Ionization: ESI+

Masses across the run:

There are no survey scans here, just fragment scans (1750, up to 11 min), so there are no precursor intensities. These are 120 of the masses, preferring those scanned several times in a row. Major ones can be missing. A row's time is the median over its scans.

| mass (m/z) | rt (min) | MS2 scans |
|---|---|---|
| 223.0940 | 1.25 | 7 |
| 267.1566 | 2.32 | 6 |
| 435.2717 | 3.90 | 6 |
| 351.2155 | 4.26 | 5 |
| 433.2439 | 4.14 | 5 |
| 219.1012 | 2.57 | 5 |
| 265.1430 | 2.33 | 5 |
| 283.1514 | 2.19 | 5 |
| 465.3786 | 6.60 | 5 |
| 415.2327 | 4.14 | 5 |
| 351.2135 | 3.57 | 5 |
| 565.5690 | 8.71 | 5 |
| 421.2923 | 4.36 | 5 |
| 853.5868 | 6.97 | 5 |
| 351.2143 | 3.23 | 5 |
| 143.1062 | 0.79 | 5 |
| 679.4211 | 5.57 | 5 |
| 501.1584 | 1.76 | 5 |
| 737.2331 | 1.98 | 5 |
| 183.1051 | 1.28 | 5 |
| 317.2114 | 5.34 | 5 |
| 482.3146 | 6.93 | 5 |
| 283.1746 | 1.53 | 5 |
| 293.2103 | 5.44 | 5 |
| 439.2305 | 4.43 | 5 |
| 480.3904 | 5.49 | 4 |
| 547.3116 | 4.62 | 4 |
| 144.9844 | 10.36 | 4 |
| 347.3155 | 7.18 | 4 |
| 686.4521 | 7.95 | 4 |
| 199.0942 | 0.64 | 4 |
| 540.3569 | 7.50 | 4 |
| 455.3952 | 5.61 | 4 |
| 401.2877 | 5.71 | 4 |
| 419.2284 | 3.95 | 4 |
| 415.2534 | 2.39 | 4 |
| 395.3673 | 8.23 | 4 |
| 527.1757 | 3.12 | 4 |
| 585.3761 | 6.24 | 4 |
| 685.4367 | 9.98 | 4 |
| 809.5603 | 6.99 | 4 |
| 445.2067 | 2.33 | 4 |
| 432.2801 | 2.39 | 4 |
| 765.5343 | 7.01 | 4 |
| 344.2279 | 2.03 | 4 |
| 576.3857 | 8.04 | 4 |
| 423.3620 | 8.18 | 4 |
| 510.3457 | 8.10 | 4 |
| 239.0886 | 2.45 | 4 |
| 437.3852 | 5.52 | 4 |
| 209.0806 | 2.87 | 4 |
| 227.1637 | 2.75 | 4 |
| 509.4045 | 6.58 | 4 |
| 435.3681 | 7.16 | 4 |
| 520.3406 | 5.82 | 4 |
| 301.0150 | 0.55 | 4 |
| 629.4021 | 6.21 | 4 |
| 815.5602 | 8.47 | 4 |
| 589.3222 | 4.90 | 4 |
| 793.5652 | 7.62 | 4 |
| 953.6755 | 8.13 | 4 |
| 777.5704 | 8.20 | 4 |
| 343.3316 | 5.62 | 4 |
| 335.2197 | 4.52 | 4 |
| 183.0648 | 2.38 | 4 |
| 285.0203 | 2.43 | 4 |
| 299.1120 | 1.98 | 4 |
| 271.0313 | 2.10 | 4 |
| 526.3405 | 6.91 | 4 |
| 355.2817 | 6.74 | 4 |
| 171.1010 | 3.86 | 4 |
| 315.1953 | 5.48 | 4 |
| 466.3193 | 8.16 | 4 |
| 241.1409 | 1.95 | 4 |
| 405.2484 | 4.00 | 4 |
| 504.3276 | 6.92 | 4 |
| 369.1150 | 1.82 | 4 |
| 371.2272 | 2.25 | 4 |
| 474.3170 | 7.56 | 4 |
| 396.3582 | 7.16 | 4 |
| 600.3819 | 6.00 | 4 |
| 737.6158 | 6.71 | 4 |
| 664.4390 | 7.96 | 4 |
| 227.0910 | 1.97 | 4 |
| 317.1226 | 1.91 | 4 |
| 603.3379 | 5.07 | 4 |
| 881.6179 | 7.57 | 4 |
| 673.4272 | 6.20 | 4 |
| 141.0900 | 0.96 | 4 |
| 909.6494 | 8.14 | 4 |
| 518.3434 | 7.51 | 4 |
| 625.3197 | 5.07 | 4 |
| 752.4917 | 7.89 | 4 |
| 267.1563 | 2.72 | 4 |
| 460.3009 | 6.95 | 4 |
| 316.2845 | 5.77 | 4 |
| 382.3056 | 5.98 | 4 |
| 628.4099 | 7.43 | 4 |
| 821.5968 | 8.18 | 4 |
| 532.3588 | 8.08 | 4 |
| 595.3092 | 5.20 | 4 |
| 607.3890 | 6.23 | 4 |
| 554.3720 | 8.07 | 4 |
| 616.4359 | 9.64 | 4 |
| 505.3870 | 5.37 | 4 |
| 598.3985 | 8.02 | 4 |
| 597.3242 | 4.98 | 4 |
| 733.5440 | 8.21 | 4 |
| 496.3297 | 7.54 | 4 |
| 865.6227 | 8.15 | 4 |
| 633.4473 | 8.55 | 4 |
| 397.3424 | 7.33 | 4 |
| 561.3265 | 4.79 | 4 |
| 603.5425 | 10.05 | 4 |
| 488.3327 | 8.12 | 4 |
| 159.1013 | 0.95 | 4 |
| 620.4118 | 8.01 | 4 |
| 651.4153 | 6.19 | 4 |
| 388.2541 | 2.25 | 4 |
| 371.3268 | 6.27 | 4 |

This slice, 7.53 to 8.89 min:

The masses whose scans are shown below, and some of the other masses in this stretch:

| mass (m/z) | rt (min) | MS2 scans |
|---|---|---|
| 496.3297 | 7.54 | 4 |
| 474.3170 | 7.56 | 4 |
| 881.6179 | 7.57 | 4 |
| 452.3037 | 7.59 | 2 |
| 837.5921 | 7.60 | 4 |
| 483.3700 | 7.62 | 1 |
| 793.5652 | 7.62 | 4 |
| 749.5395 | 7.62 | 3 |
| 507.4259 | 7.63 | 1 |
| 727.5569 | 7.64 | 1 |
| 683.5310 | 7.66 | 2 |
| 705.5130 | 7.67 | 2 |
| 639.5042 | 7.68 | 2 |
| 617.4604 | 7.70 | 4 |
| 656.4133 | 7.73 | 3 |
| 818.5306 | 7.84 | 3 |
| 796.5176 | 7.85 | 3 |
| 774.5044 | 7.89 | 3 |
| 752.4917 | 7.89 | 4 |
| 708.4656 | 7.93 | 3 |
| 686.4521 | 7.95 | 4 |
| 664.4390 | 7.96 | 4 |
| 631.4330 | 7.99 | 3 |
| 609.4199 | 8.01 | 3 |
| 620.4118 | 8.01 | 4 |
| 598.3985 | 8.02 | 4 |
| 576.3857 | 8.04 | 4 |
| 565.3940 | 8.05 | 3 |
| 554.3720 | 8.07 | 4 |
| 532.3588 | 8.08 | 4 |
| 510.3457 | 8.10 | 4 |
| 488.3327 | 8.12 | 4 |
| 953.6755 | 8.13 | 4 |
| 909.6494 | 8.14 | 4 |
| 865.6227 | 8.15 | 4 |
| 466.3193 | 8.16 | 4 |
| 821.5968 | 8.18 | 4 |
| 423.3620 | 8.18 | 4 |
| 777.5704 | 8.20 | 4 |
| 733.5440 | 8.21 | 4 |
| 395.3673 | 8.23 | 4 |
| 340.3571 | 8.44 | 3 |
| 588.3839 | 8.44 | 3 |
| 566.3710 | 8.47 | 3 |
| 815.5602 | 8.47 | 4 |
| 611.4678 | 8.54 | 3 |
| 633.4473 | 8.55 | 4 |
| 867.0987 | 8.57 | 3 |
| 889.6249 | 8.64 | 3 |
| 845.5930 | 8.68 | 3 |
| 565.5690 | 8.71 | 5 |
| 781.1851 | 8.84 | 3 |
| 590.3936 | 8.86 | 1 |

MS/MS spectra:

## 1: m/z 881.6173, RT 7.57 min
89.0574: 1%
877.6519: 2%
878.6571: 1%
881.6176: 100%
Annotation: Ion formula probably C44H90NaO15+. Another ion of the same compound would help confirm this.

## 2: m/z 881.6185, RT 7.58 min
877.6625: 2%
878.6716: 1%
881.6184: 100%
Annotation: Ion formula probably C44H90NaO15+. Another ion of the same compound would help confirm this.

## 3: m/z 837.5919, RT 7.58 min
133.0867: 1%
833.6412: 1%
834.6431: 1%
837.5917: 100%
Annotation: Ion formula probably C42H86NaO14+. Another ion of the same compound would help confirm this.

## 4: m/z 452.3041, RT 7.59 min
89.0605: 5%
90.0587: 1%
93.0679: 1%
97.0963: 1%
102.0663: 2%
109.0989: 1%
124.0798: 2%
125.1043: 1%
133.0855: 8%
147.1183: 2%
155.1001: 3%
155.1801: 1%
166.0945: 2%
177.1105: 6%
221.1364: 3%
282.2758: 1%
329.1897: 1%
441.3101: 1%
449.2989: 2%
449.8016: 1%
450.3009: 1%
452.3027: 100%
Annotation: By mass alone: 133.0855 C6H13O3+. Commonly read as 133.0855 (polyethylene glycol unit), though other structures fit. No formula scored well. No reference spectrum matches.

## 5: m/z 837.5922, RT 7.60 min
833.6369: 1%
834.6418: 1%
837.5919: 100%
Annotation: Ion formula probably C42H86NaO14+. Another ion of the same compound would help confirm this.

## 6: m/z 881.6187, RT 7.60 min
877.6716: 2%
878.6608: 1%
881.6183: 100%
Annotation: Ion formula probably C44H90NaO15+. Another ion of the same compound would help confirm this.

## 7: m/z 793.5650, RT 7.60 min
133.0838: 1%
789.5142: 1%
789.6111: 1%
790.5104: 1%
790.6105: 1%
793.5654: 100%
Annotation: Ion formula probably C40H82NaO13+. Another ion of the same compound would help confirm this.

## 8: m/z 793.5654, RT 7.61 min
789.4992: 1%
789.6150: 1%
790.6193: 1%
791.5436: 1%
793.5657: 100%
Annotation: Ion formula probably C40H82NaO13+. Another ion of the same compound would help confirm this.

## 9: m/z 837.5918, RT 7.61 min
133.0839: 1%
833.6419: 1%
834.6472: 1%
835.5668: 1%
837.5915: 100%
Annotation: Ion formula probably C42H86NaO14+. Another ion of the same compound would help confirm this.

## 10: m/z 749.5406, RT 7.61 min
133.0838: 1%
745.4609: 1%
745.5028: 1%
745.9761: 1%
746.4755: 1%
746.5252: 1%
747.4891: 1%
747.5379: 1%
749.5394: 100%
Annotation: Ion formula probably C38H78NaO12+. Another ion of the same compound would help confirm this.

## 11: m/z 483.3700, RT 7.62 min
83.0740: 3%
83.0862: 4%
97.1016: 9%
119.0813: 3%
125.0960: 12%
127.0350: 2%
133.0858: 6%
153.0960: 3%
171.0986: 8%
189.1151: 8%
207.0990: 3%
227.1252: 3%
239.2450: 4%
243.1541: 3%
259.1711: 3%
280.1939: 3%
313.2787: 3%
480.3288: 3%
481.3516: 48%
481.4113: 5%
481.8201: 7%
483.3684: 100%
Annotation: Ion formula probably C28H51O6+. A better scan would help confirm this.

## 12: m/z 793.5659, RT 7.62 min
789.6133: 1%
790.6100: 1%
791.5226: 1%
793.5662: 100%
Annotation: Ion formula probably C40H82NaO13+. Another ion of the same compound would help confirm this.

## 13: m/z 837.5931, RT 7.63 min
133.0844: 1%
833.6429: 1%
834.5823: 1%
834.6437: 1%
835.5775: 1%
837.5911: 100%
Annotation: Ion formula probably C42H86NaO14+. Another ion of the same compound would help confirm this.

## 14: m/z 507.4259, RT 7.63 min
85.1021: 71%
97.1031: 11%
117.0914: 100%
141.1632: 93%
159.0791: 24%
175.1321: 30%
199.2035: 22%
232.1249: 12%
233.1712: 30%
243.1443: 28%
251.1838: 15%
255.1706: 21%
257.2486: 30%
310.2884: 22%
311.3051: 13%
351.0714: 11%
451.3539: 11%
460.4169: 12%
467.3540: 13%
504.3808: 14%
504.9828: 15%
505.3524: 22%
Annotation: Ion formula probably C28H59O7+. A better scan would help confirm this.

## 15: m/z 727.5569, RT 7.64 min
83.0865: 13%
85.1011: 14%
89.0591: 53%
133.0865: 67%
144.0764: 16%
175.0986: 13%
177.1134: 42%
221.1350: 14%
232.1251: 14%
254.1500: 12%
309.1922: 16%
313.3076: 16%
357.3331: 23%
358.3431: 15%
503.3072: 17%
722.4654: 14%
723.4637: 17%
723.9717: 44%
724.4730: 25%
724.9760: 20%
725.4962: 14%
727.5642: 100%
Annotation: By mass alone: 144.0764 C5H10N3O2+, 89.0591 C4H9O2+, 85.1011 C6H13+. Commonly read as 89.0591 (polyethylene glycol unit), though other structures fit. No formula scored well. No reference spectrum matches.

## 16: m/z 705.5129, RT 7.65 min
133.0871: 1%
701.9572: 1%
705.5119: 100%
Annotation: Ion formula probably C36H74NaO11+. Another ion of the same compound would help confirm this.

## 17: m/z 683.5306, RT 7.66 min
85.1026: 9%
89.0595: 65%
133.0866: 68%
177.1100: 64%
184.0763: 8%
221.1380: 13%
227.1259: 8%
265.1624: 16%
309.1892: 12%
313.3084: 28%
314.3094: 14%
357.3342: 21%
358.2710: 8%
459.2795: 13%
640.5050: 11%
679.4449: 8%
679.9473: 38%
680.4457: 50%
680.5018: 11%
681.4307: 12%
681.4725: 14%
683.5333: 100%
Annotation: Ion formula probably C36H75O11+. A better scan would help confirm this.

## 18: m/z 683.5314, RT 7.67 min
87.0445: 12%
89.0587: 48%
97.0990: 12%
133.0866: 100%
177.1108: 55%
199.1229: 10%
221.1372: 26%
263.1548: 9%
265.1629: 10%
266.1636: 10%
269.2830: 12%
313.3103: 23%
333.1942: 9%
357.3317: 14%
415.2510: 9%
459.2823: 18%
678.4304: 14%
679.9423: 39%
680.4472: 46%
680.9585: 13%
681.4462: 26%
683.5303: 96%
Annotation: Ion formula probably C36H75O11+. A better scan would help confirm this.

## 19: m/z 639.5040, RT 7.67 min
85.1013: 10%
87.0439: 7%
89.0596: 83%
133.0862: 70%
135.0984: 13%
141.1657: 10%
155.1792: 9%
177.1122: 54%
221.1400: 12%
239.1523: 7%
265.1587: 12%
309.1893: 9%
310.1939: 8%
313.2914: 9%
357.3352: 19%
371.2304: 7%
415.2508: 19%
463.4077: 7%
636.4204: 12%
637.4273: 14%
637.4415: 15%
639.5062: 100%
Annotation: Likely formula C34H70O10 ([M+H]+, ion C34H71O10+). (p = 0.88). Likely class: Organooxygen compounds.
Peaks: 639.5062 = precursor; 357.3352 = C22H45O3+; 309.1893 = C14H29O7+; 265.1587 = C19H21O+; 155.1792 = C11H23+; 87.0439 = C4H7O2+; 85.1013 = C6H13+
Chance of each structure for C34H70O10 [M+H]+: CCCCCCCCCCCCCCCCOCCOCCOCCOCCOCCOCCOCCOCCOCCO 0.45; something else 0.55

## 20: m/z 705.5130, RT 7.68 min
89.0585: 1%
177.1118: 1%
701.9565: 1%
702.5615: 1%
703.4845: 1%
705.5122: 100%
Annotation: Ion formula probably C36H74NaO11+. Another ion of the same compound would help confirm this.

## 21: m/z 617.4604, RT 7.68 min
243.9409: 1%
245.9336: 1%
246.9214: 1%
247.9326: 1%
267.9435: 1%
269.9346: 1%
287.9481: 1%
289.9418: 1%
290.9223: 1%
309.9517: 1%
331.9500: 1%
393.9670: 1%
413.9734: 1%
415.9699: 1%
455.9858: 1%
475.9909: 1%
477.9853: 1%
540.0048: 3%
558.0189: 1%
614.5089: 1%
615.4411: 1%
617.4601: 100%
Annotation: Ion formula probably C32H66NaO9+. Another ion of the same compound would help confirm this.

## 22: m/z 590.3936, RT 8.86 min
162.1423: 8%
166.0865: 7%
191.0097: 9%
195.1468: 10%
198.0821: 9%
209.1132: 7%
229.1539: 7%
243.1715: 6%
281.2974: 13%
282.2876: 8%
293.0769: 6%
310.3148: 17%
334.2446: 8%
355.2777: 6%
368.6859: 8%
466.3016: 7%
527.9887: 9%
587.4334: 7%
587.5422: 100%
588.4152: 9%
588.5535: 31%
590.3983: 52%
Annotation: By mass alone: 166.0865 C9H12NO2+. No formula scored well. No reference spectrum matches.

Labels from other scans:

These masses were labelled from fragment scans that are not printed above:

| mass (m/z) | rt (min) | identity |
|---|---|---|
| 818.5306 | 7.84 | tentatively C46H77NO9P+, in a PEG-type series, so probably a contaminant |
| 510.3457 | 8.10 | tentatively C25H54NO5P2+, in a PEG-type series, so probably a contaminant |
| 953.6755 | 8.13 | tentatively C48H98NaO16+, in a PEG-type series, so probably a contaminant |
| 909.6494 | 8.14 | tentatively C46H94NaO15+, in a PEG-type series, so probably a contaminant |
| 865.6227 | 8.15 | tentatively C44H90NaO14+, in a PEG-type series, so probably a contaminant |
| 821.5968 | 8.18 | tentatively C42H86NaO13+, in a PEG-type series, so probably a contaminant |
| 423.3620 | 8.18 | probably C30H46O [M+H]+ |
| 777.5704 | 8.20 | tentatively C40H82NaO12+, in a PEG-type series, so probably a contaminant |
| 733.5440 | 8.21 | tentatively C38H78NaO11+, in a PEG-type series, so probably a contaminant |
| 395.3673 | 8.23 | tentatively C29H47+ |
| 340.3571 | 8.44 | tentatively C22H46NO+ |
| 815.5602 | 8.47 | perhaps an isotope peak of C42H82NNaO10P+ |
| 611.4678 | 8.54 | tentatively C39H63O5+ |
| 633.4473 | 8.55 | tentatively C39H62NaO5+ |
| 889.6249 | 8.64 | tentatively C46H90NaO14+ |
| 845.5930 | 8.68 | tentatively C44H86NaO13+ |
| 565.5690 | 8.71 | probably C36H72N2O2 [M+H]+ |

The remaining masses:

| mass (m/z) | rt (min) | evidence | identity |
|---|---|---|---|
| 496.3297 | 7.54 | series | likely an ethoxylated polymer, in a series with steps of C2H4O |
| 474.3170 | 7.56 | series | likely an ethoxylated polymer, in a series with steps of C2H4O |
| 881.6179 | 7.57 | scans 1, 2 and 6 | tentatively C44H90NaO15+ |
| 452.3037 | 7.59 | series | likely an ethoxylated polymer, in a series with steps of C2H4O |
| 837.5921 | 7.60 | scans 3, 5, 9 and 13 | tentatively C42H86NaO14+ |
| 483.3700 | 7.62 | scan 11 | tentatively C28H51O6+ |
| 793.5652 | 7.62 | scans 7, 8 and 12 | tentatively C40H82NaO13+ |
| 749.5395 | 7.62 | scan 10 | tentatively C38H78NaO12+ |
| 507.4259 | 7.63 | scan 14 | tentatively C28H59O7+ |
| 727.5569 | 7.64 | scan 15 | no label |
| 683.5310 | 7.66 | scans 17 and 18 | tentatively C36H75O11+ |
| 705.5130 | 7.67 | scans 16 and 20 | tentatively C36H74NaO11+ |
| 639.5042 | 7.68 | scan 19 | probably C34H70O10 [M+H]+ |
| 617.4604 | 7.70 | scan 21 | tentatively C32H66NaO9+ |
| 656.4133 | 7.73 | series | likely an ethoxylated polymer, in a series with steps of C2H4O |
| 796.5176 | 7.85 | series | likely an ethoxylated polymer, in a series with steps of C2H4O |
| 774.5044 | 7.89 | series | likely an ethoxylated polymer, in a series with steps of C2H4O |
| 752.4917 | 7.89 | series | likely an ethoxylated polymer, in a series with steps of C2H4O |
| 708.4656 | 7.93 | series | likely an ethoxylated polymer, in a series with steps of C2H4O |
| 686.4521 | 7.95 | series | likely an ethoxylated polymer, in a series with steps of C2H4O |
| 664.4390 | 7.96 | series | likely an ethoxylated polymer, in a series with steps of C2H4O |
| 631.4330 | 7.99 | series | likely an ethoxylated polymer, in a series with steps of C2H4O |
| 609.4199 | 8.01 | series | likely an ethoxylated polymer, in a series with steps of C2H4O |
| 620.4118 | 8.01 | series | likely an ethoxylated polymer, in a series with steps of C2H4O |
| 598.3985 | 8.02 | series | likely an ethoxylated polymer, in a series with steps of C2H4O |
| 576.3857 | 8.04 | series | likely an ethoxylated polymer, in a series with steps of C2H4O |
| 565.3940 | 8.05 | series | likely an ethoxylated polymer, in a series with steps of C2H4O |
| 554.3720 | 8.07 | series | likely an ethoxylated polymer, in a series with steps of C2H4O |
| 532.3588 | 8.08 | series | likely an ethoxylated polymer, in a series with steps of C2H4O |
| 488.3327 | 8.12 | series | likely an ethoxylated polymer, in a series with steps of C2H4O |
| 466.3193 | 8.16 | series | likely an ethoxylated polymer, in a series with steps of C2H4O |
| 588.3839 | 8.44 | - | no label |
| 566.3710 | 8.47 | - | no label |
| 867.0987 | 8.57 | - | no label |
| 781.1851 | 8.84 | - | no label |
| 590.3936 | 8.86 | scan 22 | no label |